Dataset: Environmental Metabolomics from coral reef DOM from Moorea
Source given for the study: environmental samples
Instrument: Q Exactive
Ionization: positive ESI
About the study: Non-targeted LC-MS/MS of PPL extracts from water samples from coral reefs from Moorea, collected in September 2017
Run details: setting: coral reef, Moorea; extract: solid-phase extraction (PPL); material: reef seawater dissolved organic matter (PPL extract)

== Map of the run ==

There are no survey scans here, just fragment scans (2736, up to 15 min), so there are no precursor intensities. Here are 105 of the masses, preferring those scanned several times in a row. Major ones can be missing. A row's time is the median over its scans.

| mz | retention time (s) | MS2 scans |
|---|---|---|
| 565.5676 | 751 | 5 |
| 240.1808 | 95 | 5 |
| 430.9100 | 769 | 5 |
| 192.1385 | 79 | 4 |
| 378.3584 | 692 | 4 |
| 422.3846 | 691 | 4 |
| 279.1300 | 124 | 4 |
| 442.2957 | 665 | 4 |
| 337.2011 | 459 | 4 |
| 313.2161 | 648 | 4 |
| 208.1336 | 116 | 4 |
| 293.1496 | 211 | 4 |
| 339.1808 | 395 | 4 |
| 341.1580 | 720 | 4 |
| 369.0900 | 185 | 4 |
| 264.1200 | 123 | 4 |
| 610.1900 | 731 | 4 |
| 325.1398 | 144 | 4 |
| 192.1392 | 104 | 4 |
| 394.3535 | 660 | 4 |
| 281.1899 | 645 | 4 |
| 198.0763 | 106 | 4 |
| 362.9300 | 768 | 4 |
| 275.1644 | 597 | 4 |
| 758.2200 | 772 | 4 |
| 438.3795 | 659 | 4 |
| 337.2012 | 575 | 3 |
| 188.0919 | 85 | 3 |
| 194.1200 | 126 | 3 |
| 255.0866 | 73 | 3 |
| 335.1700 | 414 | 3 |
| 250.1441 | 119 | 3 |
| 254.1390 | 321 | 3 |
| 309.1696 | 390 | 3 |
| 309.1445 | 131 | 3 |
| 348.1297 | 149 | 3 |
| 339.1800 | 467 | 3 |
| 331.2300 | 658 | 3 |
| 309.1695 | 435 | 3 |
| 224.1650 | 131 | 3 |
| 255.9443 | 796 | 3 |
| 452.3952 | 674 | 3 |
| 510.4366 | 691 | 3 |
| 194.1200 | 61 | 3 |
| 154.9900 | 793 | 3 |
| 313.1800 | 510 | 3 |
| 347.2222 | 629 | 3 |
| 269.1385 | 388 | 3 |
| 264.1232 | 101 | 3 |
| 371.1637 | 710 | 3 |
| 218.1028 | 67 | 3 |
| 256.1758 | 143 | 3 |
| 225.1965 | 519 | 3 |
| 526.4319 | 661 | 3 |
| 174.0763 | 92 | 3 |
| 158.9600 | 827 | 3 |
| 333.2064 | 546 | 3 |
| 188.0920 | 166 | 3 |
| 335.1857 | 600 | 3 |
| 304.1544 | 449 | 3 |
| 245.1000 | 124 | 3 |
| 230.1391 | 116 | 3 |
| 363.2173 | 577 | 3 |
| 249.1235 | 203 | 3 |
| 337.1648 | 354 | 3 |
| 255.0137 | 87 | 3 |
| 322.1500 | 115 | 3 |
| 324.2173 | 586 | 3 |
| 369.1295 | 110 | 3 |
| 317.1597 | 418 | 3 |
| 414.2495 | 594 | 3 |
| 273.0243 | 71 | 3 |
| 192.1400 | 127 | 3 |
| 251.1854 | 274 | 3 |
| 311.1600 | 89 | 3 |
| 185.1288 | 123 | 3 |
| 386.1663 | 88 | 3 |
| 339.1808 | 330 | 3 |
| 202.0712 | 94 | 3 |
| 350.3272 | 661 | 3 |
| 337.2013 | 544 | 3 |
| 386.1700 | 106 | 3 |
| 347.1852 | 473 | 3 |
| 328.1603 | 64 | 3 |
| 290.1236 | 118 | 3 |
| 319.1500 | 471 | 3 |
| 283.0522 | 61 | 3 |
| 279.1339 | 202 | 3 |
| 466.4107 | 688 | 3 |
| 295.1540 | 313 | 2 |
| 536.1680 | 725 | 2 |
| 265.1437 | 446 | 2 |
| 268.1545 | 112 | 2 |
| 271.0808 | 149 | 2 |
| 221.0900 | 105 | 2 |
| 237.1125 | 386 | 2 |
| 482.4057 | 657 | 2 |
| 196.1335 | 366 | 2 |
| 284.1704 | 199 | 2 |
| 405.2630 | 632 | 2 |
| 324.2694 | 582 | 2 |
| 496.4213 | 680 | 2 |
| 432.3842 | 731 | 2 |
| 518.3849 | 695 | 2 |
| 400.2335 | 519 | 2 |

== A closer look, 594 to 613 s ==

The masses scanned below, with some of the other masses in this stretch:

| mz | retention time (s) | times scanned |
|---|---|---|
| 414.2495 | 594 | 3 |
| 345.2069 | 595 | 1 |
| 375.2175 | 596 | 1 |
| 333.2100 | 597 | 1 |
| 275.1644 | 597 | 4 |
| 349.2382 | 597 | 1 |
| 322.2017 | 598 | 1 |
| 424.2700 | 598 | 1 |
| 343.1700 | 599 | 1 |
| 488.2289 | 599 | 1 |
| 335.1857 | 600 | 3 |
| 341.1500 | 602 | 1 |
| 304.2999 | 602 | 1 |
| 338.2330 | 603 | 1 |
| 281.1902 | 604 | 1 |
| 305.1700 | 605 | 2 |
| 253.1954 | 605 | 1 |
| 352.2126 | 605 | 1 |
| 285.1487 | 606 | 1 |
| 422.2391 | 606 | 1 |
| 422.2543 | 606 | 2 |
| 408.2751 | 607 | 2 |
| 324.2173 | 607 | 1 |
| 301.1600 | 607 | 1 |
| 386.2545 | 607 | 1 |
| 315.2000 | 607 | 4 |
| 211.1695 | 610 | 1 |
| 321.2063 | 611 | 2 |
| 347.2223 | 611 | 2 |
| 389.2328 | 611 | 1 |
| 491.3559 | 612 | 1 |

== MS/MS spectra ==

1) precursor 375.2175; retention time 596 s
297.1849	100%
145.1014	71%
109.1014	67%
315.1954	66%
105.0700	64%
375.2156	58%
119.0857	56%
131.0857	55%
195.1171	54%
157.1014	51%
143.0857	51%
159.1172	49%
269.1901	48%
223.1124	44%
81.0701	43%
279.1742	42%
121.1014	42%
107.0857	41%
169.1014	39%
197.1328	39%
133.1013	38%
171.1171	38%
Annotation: The ion is C22H31O5+.
Peaks:
81.0701 C6H9+
105.0700 C8H9+
107.0857 C8H11+
109.1014 C8H13+
119.0857 C9H11+
121.1014 C9H13+
133.1013 C10H13+
143.0857 C11H11+
157.1014 C12H13+
159.1172 C12H15+
169.1014 C13H13+
171.1171 C13H15+
195.1171 C15H15+
197.1328 C15H17+
269.1901 C19H25O+
279.1742 C20H23O+
297.1849 C20H25O2+
315.1954 C20H27O3+
375.2156 C22H31O5+ precursor

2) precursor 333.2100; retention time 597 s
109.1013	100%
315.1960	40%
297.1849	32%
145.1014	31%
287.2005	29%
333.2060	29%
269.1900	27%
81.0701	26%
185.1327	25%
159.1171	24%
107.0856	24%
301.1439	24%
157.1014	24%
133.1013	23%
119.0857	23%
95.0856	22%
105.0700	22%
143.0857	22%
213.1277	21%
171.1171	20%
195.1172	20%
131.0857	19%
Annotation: By mass alone: 171.1171 C13H15+, 159.1171 C12H15+, 157.1014 C12H13+, 143.0857 C11H11+, 133.1013 C10H13+, 119.0857 C9H11+, 109.1013 C8H13+, 107.0856 C8H11+, 105.0700 C8H9+, 95.0856 C7H11+, 81.0701 C6H9+.

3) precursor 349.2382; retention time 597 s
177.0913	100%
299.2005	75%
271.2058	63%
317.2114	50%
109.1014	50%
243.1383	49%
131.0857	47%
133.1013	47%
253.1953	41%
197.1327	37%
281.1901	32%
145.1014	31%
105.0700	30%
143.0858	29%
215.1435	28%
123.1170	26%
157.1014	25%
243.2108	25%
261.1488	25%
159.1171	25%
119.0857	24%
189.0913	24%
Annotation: Ion C21H33O4+, likely [M+H]+ of C21H32O4; structure open.
Peaks:
105.0700 C8H9+
109.1014 C8H13+
119.0857 C9H11+
123.1170 C9H15+
133.1013 C10H13+
143.0858 C11H11+
157.1014 C12H13+
159.1171 C12H15+
177.0913 C11H13O2+
189.0913 C12H13O2+
215.1435 C15H19O+
243.2108 C18H27+
253.1953 C19H25+
261.1488 C16H21O3+
271.2058 C19H27O+
281.1901 C20H25O+
299.2005 C20H27O2+
317.2114 C20H29O3+

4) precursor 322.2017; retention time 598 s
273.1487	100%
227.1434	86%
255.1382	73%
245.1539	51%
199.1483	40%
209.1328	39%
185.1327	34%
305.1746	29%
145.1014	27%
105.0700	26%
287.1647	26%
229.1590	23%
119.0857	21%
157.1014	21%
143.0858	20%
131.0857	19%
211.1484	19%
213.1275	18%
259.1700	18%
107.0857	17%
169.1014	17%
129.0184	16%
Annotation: The ion is C18H28NO4+.
Peaks:
105.0700 C8H9+
107.0857 C8H11+
119.0857 C9H11+
129.0184 C5H5O4+
143.0858 C11H11+
157.1014 C12H13+
169.1014 C13H13+
185.1327 C14H17+
199.1483 C15H19+
209.1328 C16H17+
211.1484 C16H19+
213.1275 C15H17O+
227.1434 C16H19O+
229.1590 C16H21O+
245.1539 C16H21O2+
255.1382 C17H19O2+
259.1700 C17H23O2+
273.1487 C17H21O3+
287.1647 C18H23O3+
305.1746 C18H25O4+

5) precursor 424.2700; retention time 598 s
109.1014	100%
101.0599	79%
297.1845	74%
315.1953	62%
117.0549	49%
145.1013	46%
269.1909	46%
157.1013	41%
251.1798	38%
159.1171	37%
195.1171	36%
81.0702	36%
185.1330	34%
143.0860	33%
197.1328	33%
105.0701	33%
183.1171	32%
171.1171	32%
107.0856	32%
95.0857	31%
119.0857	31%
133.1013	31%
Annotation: Ion C23H38NO6+, likely [M+NH4]+ of C23H34O6; structure open.
Peaks:
81.0702 C6H9+
95.0857 C7H11+
101.0599 C5H9O2+
105.0701 C8H9+
107.0856 C8H11+
109.1014 C8H13+
117.0549 C5H9O3+
119.0857 C9H11+
133.1013 C10H13+
143.0860 C11H11+
157.1013 C12H13+
159.1171 C12H15+
171.1171 C13H15+
183.1171 C14H15+
185.1330 C14H17+
195.1171 C15H15+
197.1328 C15H17+
297.1845 C20H25O2+
315.1953 C20H27O3+

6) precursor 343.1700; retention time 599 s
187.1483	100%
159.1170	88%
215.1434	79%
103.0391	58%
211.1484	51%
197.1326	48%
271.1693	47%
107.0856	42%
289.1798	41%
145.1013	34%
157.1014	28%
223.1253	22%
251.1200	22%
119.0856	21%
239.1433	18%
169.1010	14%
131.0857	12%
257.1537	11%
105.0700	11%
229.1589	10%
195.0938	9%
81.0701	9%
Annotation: Tentative formulas, best first: C24H23O2+ 0.51. Assuming C24H23O2+: assigned ions: 239.1433 C17H19O+, 211.1484 C16H19+, 197.1326 C15H17+, 169.1010 C13H13+, 159.1170 C12H15+, 157.1014 C12H13+, 119.0856 C9H11+, 107.0856 C8H11+, 105.0700 C8H9+, 81.0701 C6H9+.

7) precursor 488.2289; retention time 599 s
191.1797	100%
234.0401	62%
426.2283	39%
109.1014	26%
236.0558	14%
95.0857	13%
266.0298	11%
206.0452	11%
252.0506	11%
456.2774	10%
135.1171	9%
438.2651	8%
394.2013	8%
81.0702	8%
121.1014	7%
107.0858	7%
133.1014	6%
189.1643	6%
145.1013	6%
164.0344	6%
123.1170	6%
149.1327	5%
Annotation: The ion is C26H34NO8+.
Peaks:
81.0702 C6H9+
95.0857 C7H11+
107.0858 C8H11+
109.1014 C8H13+
121.1014 C9H13+
123.1170 C9H15+
133.1014 C10H13+
135.1171 C10H15+
149.1327 C11H17+
164.0344 C8H6NO3+
189.1643 C14H21+
191.1797 C14H23+
206.0452 C10H8NO4+
234.0401 C11H8NO5+
236.0558 C11H10NO5+
252.0506 C11H10NO6+
266.0298 C11H8NO7+
394.2013 C24H28NO4+
426.2283 C25H32NO5+

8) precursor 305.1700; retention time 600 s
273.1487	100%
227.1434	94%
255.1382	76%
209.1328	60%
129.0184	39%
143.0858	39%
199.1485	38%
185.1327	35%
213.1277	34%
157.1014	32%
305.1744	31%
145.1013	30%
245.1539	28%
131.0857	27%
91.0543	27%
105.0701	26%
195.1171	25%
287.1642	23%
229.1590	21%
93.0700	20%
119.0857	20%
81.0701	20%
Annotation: By mass alone: 157.1014 C12H13+, 143.0858 C11H11+, 129.0184 C5H5O4+, 119.0857 C9H11+, 105.0701 C8H9+, 93.0700 C7H9+, 91.0543 C7H7+, 81.0701 C6H9+. Possible markers: 91.0543 (benzyl or tropylium).

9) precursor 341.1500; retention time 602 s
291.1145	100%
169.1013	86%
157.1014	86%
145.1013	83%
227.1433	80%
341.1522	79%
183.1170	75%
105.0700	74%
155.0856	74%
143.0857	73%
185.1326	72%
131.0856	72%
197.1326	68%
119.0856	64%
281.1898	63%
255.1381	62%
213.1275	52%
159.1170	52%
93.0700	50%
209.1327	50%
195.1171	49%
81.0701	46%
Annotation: By mass alone: 169.1013 C13H13+, 159.1170 C12H15+, 157.1014 C12H13+, 155.0856 C12H11+, 143.0857 C11H11+, 119.0856 C9H11+, 105.0700 C8H9+, 93.0700 C7H9+, 81.0701 C6H9+.

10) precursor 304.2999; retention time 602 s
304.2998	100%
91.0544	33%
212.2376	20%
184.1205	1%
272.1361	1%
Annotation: Benzododecinium, CCCCCCCCCCCC[N+](C)(C)Cc1ccccc1 or a close isomer (C21H38N, [M]+).
Peaks:
91.0544 C7H7+
212.2376 C14H30N+
304.2998 C21H38N+ precursor

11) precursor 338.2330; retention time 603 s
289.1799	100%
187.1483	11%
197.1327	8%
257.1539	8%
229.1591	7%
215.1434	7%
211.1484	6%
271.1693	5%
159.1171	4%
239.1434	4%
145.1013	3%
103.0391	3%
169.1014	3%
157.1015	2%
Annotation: Ion C19H32NO4+, likely [M+NH4]+ of C19H28O4; structure open.
Peaks:
159.1171 C12H15+
187.1483 C14H19+
211.1484 C16H19+
229.1591 C16H21O+
257.1539 C17H21O2+
271.1693 C18H23O2+
289.1799 C18H25O3+

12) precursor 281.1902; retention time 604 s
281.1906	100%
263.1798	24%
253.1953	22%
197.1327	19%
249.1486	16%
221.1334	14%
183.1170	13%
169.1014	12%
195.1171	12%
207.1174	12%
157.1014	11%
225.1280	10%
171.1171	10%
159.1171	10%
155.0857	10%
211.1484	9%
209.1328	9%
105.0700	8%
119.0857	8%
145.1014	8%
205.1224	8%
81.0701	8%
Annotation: The ion is C20H25O+.
Peaks:
81.0701 C6H9+
105.0700 C8H9+
119.0857 C9H11+
155.0857 C12H11+
157.1014 C12H13+
159.1171 C12H15+
169.1014 C13H13+
171.1171 C13H15+
183.1170 C14H15+
195.1171 C15H15+
197.1327 C15H17+
207.1174 C16H15+
209.1328 C16H17+
211.1484 C16H19+
221.1334 C17H17+
225.1280 C16H17O+
253.1953 C19H25+
263.1798 C20H23+
281.1906 C20H25O+ precursor

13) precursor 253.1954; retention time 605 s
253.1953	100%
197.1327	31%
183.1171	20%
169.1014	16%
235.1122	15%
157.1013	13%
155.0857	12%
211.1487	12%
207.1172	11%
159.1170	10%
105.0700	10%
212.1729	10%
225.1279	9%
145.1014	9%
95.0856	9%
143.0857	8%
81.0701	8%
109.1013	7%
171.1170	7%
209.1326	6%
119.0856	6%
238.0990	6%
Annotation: The ion is C19H25+.
Peaks:
81.0701 C6H9+
95.0856 C7H11+
105.0700 C8H9+
109.1013 C8H13+
119.0856 C9H11+
143.0857 C11H11+
155.0857 C12H11+
157.1013 C12H13+
159.1170 C12H15+
169.1014 C13H13+
171.1170 C13H15+
183.1171 C14H15+
197.1327 C15H17+
209.1326 C16H17+
211.1487 C16H19+
253.1953 C19H25+ precursor

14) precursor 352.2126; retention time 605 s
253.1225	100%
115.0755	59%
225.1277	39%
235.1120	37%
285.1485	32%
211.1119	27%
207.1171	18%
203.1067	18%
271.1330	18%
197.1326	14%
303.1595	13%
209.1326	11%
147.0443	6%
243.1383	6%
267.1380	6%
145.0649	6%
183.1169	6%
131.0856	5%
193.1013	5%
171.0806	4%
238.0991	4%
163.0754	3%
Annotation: Ion C19H30NO5+, likely [M+NH4]+ of C19H26O5; structure open.
Peaks:
115.0755 C6H11O2+
145.0649 C10H9O+
147.0443 C9H7O2+
171.0806 C12H11O+
183.1169 C14H15+
193.1013 C15H13+
203.1067 C13H15O2+
207.1171 C16H15+
209.1326 C16H17+
225.1277 C16H17O+
235.1120 C17H15O+
243.1383 C16H19O2+
253.1225 C17H17O2+
267.1380 C18H19O2+
271.1330 C17H19O3+
285.1485 C18H21O3+
303.1595 C18H23O4+

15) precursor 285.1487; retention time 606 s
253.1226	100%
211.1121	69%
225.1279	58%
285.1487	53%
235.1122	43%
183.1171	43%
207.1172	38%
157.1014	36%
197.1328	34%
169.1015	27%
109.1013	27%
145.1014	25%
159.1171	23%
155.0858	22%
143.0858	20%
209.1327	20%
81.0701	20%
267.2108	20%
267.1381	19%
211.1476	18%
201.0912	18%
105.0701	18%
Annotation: The ion is C18H21O3+.
Peaks:
81.0701 C6H9+
105.0701 C8H9+
109.1013 C8H13+
143.0858 C11H11+
155.0858 C12H11+
157.1014 C12H13+
159.1171 C12H15+
169.1015 C13H13+
183.1171 C14H15+
197.1328 C15H17+
201.0912 C13H13O2+
207.1172 C16H15+
209.1327 C16H17+
211.1121 C15H15O+
211.1476 C16H19+
225.1279 C16H17O+
235.1122 C17H15O+
253.1226 C17H17O2+
267.1381 C18H19O2+
285.1487 C18H21O3+ precursor

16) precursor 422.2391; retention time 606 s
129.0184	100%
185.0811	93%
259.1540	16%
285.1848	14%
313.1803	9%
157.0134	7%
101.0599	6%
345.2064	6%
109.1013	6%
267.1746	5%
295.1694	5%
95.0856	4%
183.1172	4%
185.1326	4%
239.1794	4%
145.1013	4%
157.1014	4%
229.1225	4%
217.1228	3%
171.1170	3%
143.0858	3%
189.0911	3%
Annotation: Tentative composition C19H36NO9+. A better scan would help confirm this.
Peaks:
95.0856 C7H11+
101.0599 C5H9O2+
109.1013 C8H13+
129.0184 C5H5O4+
157.0134 C6H5O5+
183.1172 C14H15+
185.0811 C9H13O4+
185.1326 C14H17+
239.1794 C18H23+
259.1540 C13H23O5+

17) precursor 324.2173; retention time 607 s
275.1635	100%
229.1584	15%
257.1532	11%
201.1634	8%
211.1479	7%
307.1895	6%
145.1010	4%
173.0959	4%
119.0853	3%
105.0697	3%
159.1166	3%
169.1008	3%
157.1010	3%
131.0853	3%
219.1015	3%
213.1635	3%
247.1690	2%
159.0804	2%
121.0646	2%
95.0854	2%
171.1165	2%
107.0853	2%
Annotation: Ion C18H30NO4+, likely [M+NH4]+ of C18H26O4; structure open.

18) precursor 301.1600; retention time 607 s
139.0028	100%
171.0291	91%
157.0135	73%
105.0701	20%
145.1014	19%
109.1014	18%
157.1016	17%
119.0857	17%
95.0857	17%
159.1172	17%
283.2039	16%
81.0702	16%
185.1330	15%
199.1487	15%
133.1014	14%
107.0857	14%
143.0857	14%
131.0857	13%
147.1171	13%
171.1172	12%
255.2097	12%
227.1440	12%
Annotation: By mass alone: 157.1016 C12H13+, 147.1171 C11H15+, 143.0857 C11H11+, 133.1014 C10H13+, 119.0857 C9H11+, 109.1014 C8H13+, 107.0857 C8H11+, 105.0701 C8H9+, 95.0857 C7H11+, 81.0702 C6H9+.

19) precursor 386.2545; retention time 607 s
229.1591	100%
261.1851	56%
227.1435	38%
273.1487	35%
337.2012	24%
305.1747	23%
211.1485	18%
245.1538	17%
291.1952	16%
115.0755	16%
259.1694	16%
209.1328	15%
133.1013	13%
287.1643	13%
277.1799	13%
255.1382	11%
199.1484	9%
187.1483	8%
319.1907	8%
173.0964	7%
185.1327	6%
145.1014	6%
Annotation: Ion C20H36NO6+, likely [M+NH4]+ of C20H32O6; structure open. A better scan would help confirm this.
Peaks:
115.0755 C6H11O2+
133.1013 C10H13+
173.0964 C12H13O+
185.1327 C14H17+
187.1483 C14H19+
199.1484 C15H19+
209.1328 C16H17+
211.1485 C16H19+
255.1382 C17H19O2+
259.1694 C17H23O2+
261.1851 C17H25O2+
273.1487 C17H21O3+
277.1799 C17H25O3+
287.1643 C18H23O3+
291.1952 C18H27O3+
305.1747 C18H25O4+
319.1907 C19H27O4+
337.2012 C19H29O5+

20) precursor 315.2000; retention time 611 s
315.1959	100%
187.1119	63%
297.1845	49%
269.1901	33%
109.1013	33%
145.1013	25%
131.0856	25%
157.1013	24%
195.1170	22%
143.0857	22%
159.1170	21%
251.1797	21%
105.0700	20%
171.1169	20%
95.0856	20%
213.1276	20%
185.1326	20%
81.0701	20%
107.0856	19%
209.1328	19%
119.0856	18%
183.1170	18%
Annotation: Likely calcium adduct ion: CaC16H34NCl+.

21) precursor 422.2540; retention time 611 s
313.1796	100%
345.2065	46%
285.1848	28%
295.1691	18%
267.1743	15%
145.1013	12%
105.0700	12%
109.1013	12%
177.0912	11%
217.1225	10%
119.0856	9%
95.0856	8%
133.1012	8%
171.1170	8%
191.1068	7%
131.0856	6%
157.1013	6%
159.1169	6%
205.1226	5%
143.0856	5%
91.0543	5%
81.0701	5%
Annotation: Ion C23H36NO6+, likely [M+NH4]+ of C23H32O6; structure open. Likely class: Prenol lipids.
Peaks:
81.0701 C6H9+
91.0543 C7H7+
95.0856 C7H11+
105.0700 C8H9+
109.1013 C8H13+
119.0856 C9H11+
133.1012 C10H13+
143.0856 C11H11+
157.1013 C12H13+
159.1169 C12H15+
171.1170 C13H15+
177.0912 C11H13O2+
191.1068 C12H15O2+
205.1226 C13H17O2+
217.1225 C14H17O2+
285.1848 C19H25O2+
295.1691 C20H23O2+
313.1796 C20H25O3+
345.2065 C21H29O4+

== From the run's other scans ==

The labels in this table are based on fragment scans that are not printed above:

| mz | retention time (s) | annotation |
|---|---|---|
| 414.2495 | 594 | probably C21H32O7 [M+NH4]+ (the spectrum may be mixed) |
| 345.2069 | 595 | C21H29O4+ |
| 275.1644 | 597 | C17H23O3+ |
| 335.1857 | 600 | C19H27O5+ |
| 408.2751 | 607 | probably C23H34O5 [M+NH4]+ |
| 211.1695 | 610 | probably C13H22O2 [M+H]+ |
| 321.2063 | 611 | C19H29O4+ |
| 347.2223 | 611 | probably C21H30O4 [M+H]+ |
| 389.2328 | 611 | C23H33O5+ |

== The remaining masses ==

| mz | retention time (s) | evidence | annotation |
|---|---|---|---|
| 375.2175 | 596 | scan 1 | C22H31O5+ |
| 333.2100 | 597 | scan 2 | unassigned |
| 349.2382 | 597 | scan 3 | probably C21H32O4 [M+H]+ |
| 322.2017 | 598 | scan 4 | C18H28NO4+ |
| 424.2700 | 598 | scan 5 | probably C23H34O6 [M+NH4]+ |
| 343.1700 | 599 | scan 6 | unassigned |
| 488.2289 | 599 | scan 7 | C26H34NO8+ |
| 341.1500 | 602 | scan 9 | unassigned |
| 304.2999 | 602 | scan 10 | Benzododecinium or an isomer, C21H38N [M]+, usually a lab contaminant |
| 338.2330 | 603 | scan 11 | probably C19H28O4 [M+NH4]+ |
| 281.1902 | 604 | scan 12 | C20H25O+ |
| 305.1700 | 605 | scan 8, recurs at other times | unassigned (perhaps background, or a peak's tail) |
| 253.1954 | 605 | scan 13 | C19H25+ |
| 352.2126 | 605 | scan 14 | probably C19H26O5 [M+NH4]+ |
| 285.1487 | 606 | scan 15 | C18H21O3+ |
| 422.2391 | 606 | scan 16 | tentatively C19H36NO9+ |
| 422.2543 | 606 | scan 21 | probably C23H32O6 [M+NH4]+ |
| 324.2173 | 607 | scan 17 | probably C18H26O4 [M+NH4]+ |
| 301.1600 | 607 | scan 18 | unassigned |
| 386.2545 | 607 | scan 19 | probably C20H32O6 [M+NH4]+ |
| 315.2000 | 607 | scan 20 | probably a calcium adduct ion |
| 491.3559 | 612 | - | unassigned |